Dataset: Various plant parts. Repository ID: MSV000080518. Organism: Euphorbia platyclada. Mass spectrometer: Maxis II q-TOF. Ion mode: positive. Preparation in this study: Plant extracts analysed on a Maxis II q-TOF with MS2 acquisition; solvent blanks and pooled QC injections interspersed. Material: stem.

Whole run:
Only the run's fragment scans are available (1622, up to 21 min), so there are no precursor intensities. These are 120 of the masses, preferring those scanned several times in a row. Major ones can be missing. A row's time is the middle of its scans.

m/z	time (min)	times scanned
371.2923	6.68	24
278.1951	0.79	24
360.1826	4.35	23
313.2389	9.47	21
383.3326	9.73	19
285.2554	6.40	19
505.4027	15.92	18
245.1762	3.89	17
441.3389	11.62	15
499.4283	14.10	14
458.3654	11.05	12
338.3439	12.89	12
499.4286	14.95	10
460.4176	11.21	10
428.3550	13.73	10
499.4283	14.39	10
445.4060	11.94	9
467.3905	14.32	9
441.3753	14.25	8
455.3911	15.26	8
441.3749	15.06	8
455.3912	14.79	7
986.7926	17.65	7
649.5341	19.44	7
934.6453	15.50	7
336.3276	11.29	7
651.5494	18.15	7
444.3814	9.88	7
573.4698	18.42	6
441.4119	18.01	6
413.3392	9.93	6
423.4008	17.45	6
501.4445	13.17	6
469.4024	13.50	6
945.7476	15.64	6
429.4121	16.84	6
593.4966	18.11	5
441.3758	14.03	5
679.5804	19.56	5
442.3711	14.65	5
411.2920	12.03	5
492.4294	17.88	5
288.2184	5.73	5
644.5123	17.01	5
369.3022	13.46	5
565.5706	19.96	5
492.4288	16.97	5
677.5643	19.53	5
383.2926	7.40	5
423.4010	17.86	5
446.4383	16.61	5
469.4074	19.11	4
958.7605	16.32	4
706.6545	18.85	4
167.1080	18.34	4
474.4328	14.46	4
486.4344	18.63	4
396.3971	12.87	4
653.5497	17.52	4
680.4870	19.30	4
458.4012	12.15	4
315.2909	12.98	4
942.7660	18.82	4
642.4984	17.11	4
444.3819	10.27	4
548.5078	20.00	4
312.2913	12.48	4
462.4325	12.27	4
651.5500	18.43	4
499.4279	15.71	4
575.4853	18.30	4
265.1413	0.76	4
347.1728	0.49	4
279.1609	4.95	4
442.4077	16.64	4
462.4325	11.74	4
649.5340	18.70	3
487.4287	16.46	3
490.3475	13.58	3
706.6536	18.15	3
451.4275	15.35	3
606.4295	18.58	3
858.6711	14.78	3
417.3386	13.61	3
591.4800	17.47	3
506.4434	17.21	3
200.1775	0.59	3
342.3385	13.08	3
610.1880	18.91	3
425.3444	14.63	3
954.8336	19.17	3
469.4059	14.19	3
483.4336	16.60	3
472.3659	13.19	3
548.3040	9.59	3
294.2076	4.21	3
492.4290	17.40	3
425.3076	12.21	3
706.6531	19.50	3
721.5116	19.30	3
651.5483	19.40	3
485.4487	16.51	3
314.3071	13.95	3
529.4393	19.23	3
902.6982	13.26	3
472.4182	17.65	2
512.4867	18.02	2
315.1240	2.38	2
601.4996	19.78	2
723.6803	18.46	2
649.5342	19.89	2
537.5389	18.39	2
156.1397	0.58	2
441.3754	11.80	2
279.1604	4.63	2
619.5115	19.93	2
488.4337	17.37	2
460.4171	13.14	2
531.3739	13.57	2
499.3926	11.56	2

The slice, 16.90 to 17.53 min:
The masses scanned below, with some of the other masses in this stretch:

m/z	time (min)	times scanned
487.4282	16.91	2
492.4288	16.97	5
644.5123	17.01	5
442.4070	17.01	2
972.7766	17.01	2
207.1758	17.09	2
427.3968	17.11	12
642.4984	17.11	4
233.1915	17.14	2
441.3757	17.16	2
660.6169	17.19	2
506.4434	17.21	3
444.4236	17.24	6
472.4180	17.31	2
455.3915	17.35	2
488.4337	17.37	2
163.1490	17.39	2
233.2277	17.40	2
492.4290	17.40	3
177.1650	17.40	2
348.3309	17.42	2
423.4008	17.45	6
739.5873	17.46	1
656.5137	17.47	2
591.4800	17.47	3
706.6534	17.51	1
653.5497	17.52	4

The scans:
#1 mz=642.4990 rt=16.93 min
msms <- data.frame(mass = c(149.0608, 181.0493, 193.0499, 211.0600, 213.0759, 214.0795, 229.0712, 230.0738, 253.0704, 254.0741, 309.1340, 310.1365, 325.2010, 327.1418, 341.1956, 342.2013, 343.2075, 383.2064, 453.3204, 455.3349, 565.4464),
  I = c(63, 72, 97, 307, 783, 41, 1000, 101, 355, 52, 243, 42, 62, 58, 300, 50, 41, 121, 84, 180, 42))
Best ion formula, uncertain: C36H68NO8+. This scan alone may not settle the call. Confidence 0.65.

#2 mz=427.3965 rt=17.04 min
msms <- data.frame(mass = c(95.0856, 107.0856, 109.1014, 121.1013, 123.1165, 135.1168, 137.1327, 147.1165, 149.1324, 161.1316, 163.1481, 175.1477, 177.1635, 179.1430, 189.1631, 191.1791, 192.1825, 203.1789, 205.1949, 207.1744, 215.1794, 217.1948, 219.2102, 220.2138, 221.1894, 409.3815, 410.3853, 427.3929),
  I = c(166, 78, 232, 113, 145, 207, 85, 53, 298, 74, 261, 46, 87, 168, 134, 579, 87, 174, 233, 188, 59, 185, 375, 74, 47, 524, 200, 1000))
The ion is C30H51O+. This scan alone may not settle the call. Confidence 0.98.

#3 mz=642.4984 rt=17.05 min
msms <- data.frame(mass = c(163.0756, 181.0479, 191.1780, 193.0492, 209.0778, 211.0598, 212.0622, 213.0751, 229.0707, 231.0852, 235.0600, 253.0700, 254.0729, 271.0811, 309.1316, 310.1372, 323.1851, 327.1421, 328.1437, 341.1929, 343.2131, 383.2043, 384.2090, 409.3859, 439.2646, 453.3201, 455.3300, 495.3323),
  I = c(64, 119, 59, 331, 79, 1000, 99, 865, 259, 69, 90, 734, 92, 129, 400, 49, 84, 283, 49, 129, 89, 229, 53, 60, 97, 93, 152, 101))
Ion C36H68NO8+, likely [M+NH4]+ of C36H64O8; structure open. Confidence 0.78.

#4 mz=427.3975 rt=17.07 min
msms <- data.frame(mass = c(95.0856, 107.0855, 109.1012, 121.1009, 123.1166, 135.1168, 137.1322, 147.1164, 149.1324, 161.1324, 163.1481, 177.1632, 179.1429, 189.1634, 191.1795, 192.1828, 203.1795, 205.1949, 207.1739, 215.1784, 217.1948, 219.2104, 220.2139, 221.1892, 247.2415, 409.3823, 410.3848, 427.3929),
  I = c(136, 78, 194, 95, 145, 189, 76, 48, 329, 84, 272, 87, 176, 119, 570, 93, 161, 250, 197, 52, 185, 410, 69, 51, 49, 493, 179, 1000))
Ion C30H51O+, likely [M+H]+ of C30H50O; structure open. This scan alone may not settle the call. Confidence 0.81.

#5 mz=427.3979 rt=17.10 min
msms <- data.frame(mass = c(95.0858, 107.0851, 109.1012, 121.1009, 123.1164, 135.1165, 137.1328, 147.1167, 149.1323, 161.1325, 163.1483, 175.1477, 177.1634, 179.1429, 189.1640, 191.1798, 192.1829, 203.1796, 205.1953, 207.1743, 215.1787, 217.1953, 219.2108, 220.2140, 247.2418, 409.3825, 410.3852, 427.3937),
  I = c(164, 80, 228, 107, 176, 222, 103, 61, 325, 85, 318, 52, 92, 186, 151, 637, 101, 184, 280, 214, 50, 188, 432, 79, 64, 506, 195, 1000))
Best ion formula, uncertain: C30H51O+. This scan alone may not settle the call. Confidence 0.81.

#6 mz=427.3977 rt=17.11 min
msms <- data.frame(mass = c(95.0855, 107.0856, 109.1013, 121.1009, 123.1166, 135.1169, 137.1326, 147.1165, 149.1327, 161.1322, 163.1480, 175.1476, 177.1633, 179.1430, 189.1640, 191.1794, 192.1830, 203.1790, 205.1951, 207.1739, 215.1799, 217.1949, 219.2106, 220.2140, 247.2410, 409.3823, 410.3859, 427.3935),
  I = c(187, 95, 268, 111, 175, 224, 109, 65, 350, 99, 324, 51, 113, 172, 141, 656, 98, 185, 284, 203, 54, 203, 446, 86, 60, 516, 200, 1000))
Ion C30H51O+, likely [M+H]+ of C30H50O; structure open. This scan alone may not settle the call. Confidence 0.71.

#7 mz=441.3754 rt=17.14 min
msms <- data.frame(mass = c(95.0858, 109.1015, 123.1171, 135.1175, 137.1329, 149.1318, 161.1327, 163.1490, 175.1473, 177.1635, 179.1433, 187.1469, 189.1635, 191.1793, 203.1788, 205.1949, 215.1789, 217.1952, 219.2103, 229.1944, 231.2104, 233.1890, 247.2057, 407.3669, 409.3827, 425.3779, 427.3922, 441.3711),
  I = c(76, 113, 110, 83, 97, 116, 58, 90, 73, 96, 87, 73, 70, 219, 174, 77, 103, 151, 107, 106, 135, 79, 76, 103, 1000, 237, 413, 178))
The ion is C30H49O2+.

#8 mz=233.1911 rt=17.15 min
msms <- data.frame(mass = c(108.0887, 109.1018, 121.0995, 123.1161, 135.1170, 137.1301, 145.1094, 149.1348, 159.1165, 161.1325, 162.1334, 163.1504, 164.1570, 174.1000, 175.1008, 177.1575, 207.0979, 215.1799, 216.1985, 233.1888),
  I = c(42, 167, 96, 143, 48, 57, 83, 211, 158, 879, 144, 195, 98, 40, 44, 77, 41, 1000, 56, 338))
Precursor loses H2O to 215.1799. Assigned product ions: 215.1799 C16H23+, 161.1325 C12H17+, 159.1165 C12H15+, 109.1018 C8H13+. Ion C16H25O+, likely [M+H]+ of C16H24O; structure open. Confidence 0.70.

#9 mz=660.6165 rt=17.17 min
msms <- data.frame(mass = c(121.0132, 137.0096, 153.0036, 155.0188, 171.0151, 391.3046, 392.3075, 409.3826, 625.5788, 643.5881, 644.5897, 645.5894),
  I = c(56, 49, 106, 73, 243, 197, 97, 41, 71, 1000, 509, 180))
Precursor loses NH3 to 643.5881. Ranked ion formulas (unconfirmed): C39H82NO6+ 0.79. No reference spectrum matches.

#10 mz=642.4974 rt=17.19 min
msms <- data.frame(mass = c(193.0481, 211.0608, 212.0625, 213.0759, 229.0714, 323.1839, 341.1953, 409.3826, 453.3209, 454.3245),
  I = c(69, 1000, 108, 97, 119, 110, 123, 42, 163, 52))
Ion C36H68NO8+, likely [M+NH4]+ of C36H64O8; structure open. This scan alone may not settle the call. Confidence 0.70.

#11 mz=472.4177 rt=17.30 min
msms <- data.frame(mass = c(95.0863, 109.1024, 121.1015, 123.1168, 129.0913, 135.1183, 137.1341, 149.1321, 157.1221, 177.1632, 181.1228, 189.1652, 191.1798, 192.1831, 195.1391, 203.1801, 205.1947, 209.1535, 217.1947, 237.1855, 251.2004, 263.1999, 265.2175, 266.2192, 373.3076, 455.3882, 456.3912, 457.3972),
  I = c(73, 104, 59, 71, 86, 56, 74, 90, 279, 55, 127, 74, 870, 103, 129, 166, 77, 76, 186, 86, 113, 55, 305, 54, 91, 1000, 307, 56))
Precursor loses NH3 to 455.3882. Best ion formula, uncertain: C31H54NO2+. Confidence 0.52.

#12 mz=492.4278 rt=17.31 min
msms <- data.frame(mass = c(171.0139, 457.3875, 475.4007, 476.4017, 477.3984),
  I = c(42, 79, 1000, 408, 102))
Precursor loses NH3 to 475.4007. Ranked ion formulas (unconfirmed): C27H58NO6+ 0.74. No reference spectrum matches.

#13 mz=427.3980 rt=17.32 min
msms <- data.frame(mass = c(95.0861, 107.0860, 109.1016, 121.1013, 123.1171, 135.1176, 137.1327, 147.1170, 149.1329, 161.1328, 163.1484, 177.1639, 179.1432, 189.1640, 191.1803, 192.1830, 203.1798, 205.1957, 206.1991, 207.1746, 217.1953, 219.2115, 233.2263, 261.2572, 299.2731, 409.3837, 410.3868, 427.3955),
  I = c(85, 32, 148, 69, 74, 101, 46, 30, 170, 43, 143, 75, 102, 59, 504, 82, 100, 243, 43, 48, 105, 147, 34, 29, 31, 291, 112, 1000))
By mass alone: 107.0860 C8H11+, 95.0861 C7H11+. Ranked ion formulas (unconfirmed): C30H51O+ 0.75. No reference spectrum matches.

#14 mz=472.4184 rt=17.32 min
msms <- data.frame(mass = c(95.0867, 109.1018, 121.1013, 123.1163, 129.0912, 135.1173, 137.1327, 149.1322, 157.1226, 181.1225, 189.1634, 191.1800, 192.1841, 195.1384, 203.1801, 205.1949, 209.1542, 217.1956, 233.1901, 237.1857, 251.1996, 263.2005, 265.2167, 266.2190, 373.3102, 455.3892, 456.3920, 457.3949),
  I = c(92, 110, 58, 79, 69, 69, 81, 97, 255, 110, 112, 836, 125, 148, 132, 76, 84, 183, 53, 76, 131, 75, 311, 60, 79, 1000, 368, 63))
Precursor loses NH3 to 455.3892. Best ion formula, uncertain: C31H54NO2+. Confidence 0.52.

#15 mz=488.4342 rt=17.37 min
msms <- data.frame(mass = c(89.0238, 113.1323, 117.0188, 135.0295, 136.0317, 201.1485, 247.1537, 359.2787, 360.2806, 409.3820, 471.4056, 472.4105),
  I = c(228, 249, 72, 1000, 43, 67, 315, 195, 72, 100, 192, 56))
Precursor loses NH3 to 471.4056. Ion C28H58NO5+, likely [M+NH4]+ of C28H54O5; structure open. This scan alone may not settle the call. Confidence 0.92.

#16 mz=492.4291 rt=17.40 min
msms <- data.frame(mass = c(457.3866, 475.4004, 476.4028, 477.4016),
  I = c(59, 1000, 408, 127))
Precursor loses NH3 to 475.4004. Ranked ion formulas (unconfirmed): C27H58NO6+ 0.56. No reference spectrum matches.

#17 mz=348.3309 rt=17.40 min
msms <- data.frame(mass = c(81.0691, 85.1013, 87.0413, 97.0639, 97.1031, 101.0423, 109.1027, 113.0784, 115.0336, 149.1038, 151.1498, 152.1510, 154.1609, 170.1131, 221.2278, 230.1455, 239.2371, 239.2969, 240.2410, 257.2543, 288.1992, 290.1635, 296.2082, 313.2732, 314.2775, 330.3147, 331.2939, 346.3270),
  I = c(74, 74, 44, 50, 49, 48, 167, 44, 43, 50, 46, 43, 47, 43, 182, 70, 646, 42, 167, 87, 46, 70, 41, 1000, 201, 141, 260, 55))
By mass alone: 109.1027 C8H13+, 85.1013 C6H13+. No formula scored well. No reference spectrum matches.

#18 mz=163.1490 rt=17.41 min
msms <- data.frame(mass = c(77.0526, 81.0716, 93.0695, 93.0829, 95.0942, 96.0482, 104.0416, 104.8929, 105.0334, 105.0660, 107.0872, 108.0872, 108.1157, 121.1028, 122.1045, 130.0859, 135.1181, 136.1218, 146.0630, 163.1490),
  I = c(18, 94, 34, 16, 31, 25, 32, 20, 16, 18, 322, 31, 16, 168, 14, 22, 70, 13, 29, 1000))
Precursor loses C4H8 to 107.0872. The ion is C12H19+. This scan alone may not settle the call. Confidence 0.98.

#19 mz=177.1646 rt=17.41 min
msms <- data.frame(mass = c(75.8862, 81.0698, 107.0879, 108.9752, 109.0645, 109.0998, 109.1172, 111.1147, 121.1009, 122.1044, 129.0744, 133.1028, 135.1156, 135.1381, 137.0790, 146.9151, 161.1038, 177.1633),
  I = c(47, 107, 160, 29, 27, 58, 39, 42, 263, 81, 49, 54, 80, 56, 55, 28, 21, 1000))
Best ion formula, uncertain: C13H21+.

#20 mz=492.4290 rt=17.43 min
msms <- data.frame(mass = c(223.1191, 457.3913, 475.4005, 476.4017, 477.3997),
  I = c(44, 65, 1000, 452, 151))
Precursor loses NH3 to 475.4005. Ranked ion formulas (unconfirmed): C27H58NO6+ 0.30. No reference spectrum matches.

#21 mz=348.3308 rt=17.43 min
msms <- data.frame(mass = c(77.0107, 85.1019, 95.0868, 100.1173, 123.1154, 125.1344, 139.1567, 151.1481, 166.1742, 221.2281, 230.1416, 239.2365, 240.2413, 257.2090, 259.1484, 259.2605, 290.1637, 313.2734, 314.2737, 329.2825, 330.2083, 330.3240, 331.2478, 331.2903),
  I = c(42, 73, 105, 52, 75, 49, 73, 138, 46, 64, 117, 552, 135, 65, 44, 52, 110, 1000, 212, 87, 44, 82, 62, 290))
By mass alone: 95.0868 C7H11+, 85.1019 C6H13+. No formula scored well. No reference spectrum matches.

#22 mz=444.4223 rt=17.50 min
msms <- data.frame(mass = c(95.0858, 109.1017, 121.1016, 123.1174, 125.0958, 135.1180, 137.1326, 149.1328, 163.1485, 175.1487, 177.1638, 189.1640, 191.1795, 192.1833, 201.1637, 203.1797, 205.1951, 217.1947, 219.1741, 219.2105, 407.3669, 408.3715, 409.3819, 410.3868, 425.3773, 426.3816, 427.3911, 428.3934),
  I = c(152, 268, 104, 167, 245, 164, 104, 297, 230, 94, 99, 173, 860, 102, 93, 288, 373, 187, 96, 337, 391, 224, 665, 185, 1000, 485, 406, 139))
Precursor loses H2O + NH3 to 409.3819. Ion C30H54NO+, likely [M+NH4]+ of C30H50O; structure open. Confidence 0.72.
Chance of each structure for C30H50O [M+NH4]+:
beta-amyrin, CC1(C)CCC2(C)CCC3(C)C(=CCC4C5(C)CCC(O)C(C)(C)C5CCC43C)C2C1, p=21%
CC(C)C1=C2CCC3(C)C(CCC4C5(C)CCC(O)C(C)(C)C5CCC43C)C2(C)CC1, p=4%
not listed, p=75%

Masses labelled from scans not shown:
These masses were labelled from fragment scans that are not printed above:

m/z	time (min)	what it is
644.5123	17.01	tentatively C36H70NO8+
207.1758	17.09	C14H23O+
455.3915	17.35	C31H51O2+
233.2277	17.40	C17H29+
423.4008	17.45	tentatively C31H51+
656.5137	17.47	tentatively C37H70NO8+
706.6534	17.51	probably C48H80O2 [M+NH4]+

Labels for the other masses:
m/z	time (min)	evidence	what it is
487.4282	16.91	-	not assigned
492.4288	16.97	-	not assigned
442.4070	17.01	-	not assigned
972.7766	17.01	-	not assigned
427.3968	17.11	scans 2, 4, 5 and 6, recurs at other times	probably C30H50O [M+H]+ (perhaps background, or a peak's tail)
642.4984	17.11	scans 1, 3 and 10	probably C36H64O8 [M+NH4]+
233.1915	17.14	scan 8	probably C16H24O [M+H]+
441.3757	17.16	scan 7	probably C30H49O2+
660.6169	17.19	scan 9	not assigned
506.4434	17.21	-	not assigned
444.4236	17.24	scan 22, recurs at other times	probably C30H50O [M+NH4]+ (perhaps background, or a peak's tail)
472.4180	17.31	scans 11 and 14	tentatively C31H54NO2+
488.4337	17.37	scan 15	probably C28H54O5 [M+NH4]+
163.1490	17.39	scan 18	probably C12H19+
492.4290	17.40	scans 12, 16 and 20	not assigned
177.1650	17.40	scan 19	tentatively C13H21+
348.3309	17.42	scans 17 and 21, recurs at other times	not assigned (perhaps background, or a peak's tail)
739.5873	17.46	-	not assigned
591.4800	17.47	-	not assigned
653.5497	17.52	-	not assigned